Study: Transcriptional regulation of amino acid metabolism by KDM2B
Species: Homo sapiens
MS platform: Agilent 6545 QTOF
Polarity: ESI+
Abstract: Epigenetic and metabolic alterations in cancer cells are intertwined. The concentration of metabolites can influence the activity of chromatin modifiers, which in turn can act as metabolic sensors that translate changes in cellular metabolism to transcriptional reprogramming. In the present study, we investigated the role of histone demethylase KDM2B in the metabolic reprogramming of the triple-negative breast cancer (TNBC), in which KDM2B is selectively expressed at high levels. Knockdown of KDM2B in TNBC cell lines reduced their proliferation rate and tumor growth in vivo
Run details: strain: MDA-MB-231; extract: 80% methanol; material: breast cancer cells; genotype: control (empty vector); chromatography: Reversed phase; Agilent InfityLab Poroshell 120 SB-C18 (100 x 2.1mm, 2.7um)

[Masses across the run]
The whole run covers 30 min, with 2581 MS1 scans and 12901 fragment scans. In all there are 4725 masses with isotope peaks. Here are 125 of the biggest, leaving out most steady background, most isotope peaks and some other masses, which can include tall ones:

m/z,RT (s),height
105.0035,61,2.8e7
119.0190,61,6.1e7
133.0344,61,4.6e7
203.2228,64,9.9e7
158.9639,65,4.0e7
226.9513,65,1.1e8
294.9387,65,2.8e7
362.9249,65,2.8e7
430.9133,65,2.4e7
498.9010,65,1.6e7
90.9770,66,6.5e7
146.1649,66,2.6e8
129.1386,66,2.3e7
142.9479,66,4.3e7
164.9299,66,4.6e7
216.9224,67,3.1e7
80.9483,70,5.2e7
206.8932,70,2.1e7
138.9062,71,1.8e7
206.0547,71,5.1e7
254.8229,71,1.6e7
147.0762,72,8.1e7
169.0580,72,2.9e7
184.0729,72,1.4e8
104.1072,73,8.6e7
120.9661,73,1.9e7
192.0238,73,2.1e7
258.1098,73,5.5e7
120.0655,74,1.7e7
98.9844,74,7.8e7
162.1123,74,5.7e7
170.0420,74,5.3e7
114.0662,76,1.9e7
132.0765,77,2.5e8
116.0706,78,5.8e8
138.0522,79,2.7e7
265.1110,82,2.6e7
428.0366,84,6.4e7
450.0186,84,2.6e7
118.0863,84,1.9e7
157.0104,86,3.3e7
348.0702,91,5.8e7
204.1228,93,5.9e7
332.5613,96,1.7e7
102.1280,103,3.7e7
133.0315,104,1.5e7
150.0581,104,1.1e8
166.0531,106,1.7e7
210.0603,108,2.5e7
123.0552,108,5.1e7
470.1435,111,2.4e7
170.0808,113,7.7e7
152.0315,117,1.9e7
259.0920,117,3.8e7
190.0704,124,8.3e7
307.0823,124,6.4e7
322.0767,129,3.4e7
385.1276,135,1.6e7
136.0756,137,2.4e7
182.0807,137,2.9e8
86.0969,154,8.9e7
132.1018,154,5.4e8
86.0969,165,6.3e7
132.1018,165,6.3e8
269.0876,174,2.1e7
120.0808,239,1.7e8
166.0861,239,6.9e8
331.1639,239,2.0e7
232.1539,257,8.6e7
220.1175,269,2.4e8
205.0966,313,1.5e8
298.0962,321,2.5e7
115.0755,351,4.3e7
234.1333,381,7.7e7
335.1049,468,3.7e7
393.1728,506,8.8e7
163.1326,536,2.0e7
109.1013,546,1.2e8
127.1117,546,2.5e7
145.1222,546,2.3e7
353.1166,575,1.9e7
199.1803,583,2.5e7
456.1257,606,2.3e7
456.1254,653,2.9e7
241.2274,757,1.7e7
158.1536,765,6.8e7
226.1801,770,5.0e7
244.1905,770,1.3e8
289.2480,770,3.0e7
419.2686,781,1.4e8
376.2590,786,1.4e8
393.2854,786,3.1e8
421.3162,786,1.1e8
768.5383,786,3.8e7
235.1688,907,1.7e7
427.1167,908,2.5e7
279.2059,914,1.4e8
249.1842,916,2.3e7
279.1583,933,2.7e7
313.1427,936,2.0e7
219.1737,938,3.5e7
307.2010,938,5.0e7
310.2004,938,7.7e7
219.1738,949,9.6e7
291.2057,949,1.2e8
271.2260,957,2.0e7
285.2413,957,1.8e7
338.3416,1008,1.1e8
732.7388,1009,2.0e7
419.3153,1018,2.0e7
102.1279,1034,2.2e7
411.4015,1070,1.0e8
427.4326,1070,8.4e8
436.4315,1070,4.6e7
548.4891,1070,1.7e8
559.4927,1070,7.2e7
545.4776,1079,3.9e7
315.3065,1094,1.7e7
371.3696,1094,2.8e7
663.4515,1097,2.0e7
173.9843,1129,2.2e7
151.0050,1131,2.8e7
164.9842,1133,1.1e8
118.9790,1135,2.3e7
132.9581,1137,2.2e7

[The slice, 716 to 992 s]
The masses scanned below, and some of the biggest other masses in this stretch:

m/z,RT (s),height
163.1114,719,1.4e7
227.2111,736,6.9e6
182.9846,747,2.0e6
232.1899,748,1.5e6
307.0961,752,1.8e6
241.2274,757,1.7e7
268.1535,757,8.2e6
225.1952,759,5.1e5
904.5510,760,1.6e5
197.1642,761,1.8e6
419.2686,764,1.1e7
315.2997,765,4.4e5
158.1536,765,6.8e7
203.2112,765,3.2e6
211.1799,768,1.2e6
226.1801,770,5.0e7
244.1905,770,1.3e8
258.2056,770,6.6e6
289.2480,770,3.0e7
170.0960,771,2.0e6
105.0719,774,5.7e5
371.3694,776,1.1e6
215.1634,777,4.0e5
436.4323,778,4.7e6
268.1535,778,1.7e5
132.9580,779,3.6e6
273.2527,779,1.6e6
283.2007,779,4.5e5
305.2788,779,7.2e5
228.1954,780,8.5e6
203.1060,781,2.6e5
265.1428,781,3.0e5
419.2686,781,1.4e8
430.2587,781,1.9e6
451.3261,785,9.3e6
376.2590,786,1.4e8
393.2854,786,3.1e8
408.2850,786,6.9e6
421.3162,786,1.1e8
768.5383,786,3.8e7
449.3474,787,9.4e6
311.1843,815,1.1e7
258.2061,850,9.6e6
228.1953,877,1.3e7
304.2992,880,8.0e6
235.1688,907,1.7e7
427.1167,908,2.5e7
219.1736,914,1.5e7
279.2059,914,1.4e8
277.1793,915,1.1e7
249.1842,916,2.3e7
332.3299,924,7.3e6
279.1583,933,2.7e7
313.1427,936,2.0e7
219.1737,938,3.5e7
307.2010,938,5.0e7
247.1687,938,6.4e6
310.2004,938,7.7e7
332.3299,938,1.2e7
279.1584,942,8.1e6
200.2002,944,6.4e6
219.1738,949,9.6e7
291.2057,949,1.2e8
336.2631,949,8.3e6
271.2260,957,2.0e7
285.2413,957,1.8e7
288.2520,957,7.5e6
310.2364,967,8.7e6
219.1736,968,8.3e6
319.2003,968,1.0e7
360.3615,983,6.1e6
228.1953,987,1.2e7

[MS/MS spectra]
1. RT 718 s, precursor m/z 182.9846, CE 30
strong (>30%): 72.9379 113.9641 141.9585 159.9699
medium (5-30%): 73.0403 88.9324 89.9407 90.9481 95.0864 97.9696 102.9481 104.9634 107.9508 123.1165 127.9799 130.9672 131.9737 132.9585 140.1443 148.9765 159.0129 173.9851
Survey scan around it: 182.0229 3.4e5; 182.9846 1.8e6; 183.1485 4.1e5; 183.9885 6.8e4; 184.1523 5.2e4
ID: Likely inorganic or metal-containing ion. Confidence 0.80.

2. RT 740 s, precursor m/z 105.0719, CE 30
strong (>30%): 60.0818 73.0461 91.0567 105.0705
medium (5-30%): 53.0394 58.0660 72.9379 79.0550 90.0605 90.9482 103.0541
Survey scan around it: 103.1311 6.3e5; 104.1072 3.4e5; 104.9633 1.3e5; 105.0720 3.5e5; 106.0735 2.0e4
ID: Neutral losses: CH4O to 73.0461. By mass alone: 79.0550 C6H7+. No formula scored well. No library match.

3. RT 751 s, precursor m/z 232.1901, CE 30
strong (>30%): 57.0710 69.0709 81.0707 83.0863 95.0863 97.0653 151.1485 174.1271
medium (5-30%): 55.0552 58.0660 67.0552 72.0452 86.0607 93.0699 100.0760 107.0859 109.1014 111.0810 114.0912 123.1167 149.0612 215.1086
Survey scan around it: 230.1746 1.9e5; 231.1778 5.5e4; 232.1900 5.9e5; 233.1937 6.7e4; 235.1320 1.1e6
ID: Ion formula C12H26NO3+; adduct and structure open. Confidence 0.95.

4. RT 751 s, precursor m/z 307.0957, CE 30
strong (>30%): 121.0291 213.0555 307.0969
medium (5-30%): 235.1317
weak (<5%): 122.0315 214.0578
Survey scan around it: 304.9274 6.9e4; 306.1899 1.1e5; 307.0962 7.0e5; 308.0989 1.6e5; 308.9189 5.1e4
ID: C19H15O4+; most likely C19H14O4 as [M+H]+. No structure assigned. Confidence 0.99. Likely class: Benzene and substituted derivatives.
Possible structures for C19H14O4 [M+H]+ (probability):
O=C(c1ccc(O)cc1)c1ccc(O)cc1-c1ccc(O)cc1 0.11
[4-(4-hydroxyphenoxy)phenyl]-(4-hydroxyphenyl)methanone, O=C(c1ccc(O)cc1)c1ccc(Oc2ccc(O)cc2)cc1 0.04
O=C(c1ccc(O)cc1)c1ccc(O)c(-c2ccc(O)cc2)c1 0.03
not listed 0.82

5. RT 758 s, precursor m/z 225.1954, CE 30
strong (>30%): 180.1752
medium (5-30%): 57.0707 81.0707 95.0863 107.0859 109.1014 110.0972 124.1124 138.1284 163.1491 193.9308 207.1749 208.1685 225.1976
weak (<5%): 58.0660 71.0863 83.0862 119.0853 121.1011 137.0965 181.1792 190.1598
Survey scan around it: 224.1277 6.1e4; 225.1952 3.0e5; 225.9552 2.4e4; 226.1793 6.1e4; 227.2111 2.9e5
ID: Ion formula C13H25N2O+; adduct and structure open. Confidence 0.99.

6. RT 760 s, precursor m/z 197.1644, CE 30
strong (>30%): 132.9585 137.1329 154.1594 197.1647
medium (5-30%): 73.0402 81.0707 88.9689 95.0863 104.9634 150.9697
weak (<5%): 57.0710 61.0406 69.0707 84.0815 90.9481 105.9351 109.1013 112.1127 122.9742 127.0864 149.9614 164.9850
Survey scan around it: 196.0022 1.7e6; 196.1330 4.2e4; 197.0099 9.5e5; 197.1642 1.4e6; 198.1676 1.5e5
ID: C11H21N2O+; most likely C11H20N2O as [M+H]+. No structure assigned. Confidence 0.92.

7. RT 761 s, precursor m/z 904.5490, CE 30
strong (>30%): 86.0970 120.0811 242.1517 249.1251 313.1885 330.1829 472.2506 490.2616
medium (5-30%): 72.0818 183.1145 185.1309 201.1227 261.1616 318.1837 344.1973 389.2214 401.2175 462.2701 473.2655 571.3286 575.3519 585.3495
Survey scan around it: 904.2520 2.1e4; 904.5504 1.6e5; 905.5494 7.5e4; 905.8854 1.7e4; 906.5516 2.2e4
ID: By mass alone: 120.0811 C8H10N+, 86.0970 C5H12N+. Commonly read as 120.0811 (phenylalanine immonium), 86.0970 (leucine or isoleucine immonium), though other structures fit. No formula scored well. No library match.

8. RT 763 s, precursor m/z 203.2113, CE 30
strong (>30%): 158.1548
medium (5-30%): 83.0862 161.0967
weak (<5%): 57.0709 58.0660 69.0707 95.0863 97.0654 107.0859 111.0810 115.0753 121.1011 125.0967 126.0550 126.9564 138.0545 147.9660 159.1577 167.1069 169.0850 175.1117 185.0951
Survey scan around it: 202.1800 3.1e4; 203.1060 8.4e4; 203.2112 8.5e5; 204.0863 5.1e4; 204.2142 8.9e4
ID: Ion formula C11H27N2O+; adduct and structure open. Confidence 0.94.

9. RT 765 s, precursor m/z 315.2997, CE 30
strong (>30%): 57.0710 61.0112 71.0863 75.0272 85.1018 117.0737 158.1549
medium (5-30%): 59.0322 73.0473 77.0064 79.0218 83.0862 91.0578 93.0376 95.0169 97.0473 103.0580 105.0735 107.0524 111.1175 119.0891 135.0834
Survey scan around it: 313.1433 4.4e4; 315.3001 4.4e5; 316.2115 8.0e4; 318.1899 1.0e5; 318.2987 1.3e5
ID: Ion formula C18H39N2O2+; adduct and structure open. Confidence 0.93.

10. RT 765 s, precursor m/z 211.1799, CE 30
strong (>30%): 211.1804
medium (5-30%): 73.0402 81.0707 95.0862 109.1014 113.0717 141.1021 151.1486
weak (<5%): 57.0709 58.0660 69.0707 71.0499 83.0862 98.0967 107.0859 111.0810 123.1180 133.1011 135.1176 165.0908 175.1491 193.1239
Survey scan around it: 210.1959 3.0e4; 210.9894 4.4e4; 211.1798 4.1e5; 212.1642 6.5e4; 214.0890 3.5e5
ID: C12H23N2O+; most likely C12H22N2O as [M+H]+. No structure assigned. Confidence 0.90.

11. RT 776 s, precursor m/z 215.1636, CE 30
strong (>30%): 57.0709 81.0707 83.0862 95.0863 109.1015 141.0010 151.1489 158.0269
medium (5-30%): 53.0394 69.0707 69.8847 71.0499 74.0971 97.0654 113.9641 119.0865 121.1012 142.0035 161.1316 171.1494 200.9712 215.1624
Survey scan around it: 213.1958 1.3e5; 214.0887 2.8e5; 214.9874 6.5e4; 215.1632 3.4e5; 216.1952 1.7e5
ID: C12H23O3+; most likely C12H22O3 as [M+H]+. No structure assigned. Confidence 0.98.

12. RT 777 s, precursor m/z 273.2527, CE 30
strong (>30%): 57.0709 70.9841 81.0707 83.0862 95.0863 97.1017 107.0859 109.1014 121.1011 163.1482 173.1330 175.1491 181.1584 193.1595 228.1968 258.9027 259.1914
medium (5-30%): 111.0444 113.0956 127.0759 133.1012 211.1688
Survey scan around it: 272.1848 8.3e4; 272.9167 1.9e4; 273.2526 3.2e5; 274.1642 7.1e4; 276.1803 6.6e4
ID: Neutral losses: C2H7N to 228.1968. By mass alone: 97.1017 C7H13+, 83.0862 C6H11+. No formula scored well. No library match.

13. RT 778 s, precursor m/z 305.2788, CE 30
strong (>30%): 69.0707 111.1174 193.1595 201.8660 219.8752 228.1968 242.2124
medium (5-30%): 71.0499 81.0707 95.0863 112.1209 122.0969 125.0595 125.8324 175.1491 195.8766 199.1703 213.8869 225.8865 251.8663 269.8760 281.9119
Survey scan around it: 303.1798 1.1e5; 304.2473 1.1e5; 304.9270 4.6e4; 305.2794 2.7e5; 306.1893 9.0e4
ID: By mass alone: 95.0863 C7H11+, 81.0707 C6H9+, 71.0499 C4H7O+, 69.0707 C5H9+. No formula scored well. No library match.

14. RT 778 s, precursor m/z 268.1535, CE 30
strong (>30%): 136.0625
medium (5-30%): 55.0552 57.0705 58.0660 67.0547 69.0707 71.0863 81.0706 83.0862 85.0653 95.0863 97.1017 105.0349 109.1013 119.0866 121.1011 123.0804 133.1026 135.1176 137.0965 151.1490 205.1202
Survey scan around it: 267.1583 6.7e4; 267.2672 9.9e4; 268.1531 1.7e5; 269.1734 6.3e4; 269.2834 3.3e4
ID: Best ion formula, uncertain: C14H22NO4+. Confidence 0.63.

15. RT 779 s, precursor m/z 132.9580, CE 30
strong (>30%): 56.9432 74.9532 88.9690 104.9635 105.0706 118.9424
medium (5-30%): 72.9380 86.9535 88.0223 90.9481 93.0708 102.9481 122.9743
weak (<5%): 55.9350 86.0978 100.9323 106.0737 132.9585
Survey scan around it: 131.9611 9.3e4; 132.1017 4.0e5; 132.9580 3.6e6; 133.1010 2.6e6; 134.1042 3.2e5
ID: Likely inorganic or metal-containing ion. Confidence 0.80.

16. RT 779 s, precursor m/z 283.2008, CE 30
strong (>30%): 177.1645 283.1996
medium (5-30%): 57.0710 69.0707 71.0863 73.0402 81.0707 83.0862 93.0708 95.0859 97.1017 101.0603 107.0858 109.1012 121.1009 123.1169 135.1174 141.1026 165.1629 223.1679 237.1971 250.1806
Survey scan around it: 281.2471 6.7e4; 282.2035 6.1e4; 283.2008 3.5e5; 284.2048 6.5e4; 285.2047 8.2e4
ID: Neutral losses: CH2O2 to 237.1971. By mass alone: 135.1174 C10H15+, 123.1169 C9H15+, 109.1012 C8H13+, 95.0859 C7H11+, 73.0402 C2H5N2O+. No formula scored well. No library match.

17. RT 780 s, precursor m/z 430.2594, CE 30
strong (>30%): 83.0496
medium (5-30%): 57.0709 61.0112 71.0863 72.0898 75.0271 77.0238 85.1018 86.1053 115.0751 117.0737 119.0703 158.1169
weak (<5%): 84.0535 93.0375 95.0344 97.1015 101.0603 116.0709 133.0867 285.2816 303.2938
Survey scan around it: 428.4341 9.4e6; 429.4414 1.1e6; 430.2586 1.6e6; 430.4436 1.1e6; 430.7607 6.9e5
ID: Likely multiply charged ion. This ion alone may not settle the call. Confidence 0.90. The spectrum may be mixed.

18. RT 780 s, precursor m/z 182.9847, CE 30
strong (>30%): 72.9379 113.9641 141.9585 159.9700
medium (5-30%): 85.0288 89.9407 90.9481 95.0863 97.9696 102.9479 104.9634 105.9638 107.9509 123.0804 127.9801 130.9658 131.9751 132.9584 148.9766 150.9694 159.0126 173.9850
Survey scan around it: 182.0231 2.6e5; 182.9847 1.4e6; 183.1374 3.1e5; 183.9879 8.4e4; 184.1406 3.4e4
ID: Likely inorganic or metal-containing ion. Confidence 0.80.

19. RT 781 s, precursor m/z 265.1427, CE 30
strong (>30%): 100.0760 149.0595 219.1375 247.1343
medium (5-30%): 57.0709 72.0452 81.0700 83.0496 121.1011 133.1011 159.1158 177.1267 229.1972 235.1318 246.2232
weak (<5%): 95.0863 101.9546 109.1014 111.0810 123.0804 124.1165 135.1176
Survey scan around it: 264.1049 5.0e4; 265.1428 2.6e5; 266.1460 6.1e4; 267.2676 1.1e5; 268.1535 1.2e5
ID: C15H21O4+; most likely C15H20O4 as [M+H]+. No structure assigned. Confidence 0.94.

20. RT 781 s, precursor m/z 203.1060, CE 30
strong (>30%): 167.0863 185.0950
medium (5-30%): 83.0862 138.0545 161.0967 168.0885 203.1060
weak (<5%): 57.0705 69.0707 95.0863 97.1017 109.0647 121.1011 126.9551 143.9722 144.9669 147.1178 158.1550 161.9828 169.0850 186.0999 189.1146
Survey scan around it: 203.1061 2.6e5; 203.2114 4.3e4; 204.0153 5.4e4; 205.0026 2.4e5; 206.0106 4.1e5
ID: Neutral losses: 2 H2O to 167.0863, C2H2O to 161.0967. C13H15O2+; most likely C13H14O2 as [M+H]+. No structure assigned. Confidence 0.74.

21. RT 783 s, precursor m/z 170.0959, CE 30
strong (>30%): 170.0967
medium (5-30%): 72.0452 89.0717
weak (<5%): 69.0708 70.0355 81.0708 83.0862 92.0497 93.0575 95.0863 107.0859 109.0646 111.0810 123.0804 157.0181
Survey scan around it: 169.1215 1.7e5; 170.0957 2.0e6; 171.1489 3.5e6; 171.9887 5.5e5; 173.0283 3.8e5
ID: Neutral losses: C6H6 to 92.0497. Ion formula C12H12N+; adduct and structure open. Possibly formed in the source.

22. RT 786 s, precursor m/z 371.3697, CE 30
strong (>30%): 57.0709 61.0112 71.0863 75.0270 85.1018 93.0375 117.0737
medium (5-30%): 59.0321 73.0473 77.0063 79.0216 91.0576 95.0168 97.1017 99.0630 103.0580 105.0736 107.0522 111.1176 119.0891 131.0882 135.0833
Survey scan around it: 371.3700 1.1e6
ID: By mass alone: 111.1176 C8H15+, 97.1017 C7H13+, 85.1018 C6H13+, 71.0863 C5H11+. No formula scored well. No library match.

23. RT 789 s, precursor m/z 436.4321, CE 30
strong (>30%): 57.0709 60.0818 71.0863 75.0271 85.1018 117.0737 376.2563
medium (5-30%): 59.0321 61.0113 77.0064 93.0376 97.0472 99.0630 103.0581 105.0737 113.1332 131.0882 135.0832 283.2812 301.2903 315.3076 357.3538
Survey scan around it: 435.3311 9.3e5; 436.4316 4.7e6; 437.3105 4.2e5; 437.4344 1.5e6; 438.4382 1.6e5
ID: By mass alone: 113.1332 C8H17+, 85.1018 C6H13+, 71.0863 C5H11+. No formula scored well. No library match.

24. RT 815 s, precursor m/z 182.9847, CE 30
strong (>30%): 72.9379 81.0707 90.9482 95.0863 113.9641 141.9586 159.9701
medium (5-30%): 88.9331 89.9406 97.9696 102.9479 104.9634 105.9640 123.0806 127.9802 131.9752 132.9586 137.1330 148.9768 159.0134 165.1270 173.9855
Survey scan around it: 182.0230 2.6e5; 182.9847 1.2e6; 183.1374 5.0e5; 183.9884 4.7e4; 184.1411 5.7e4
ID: Likely inorganic or metal-containing ion. Confidence 0.80.

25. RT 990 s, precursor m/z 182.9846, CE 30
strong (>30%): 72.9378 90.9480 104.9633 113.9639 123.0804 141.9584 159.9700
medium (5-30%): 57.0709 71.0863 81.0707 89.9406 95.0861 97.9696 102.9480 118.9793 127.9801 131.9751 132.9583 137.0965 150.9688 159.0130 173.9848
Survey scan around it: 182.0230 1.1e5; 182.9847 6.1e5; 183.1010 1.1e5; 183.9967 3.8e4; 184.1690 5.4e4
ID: Likely inorganic or metal-containing ion. Confidence 0.80.

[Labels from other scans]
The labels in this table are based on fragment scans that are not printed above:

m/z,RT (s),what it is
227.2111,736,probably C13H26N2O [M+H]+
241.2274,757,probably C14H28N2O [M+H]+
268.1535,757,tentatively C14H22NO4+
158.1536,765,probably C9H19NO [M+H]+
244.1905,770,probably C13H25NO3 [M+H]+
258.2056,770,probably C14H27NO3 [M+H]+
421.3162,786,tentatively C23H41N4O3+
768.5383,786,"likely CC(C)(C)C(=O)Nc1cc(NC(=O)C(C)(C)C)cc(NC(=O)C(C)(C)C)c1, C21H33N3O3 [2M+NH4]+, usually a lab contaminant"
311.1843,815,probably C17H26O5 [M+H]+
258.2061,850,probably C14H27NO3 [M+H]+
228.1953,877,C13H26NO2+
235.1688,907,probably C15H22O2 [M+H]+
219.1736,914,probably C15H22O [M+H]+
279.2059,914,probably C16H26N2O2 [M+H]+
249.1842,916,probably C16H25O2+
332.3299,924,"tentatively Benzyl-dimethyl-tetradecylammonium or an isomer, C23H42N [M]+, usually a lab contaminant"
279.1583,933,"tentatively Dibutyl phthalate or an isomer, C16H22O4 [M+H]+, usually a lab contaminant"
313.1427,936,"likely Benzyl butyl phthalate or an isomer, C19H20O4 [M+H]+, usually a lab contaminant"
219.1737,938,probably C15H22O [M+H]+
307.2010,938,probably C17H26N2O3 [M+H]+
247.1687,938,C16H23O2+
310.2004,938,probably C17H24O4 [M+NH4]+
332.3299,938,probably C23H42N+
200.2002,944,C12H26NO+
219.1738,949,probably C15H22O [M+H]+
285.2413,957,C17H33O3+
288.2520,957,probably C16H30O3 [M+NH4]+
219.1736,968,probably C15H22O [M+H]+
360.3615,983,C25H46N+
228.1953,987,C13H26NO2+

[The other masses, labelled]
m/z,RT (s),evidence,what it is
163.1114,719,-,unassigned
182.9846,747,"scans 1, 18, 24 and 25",probably an inorganic or metal-containing ion
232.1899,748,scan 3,C12H26NO3+
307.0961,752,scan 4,probably C19H14O4 [M+H]+
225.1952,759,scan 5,C13H25N2O+
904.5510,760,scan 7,unassigned
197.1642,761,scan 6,probably C11H20N2O [M+H]+
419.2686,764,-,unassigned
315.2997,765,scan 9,C18H39N2O2+
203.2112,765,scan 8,C11H27N2O+
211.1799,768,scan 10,probably C12H22N2O [M+H]+
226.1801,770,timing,probably [M+H-H2O]+ of the molecule that gives 244.1905 (C13H25NO3)
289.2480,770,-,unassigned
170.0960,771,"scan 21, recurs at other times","probably C12H12N+ (perhaps background, or a peak's tail)"
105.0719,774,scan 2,unassigned
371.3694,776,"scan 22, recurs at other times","unassigned (perhaps background, or a peak's tail)"
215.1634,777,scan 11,probably C12H22O3 [M+H]+
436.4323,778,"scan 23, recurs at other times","unassigned (perhaps background, or a peak's tail)"
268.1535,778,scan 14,tentatively C14H22NO4+
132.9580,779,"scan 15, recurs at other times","probably an inorganic or metal-containing ion (perhaps background, or a peak's tail)"
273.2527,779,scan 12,unassigned
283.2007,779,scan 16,unassigned
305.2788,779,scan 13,unassigned
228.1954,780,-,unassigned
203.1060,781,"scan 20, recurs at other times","probably C13H14O2 [M+H]+ (perhaps background, or a peak's tail)"
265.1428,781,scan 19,probably C15H20O4 [M+H]+
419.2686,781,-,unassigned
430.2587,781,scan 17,probably a multiply charged ion
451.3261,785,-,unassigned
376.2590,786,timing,"probably [M+H]+ of the molecule that gives 768.5383 (C21H33N3O3), usually a lab contaminant"
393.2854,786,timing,"probably [M+NH4]+ of the molecule that gives 768.5383 (C21H33N3O3), usually a lab contaminant"
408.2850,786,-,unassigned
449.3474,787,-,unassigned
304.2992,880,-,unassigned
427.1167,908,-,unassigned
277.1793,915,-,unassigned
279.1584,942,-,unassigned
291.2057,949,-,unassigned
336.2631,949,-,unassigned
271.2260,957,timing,probably [M+H]+ of the molecule that gives 288.2520 (C16H30O3)
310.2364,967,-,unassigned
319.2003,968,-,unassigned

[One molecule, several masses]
- At 770 s, 2 masses probably come from one molecule, C13H25NO3: 244.1905 [M+H]+ and 226.1801 [M+H-H2O]+.
- At 786 s, 3 masses probably come from one molecule, likely CC(C)(C)C(=O)Nc1cc(NC(=O)C(C)(C)C)cc(NC(=O)C(C)(C)C)c1 (C21H33N3O3), usually a lab contaminant: 768.5383 [2M+NH4]+, 376.2590 [M+H]+ and 393.2854 [M+NH4]+.
- At 957 s, 2 masses probably come from one molecule, C16H30O3: 288.2520 [M+NH4]+ and 271.2260 [M+H]+.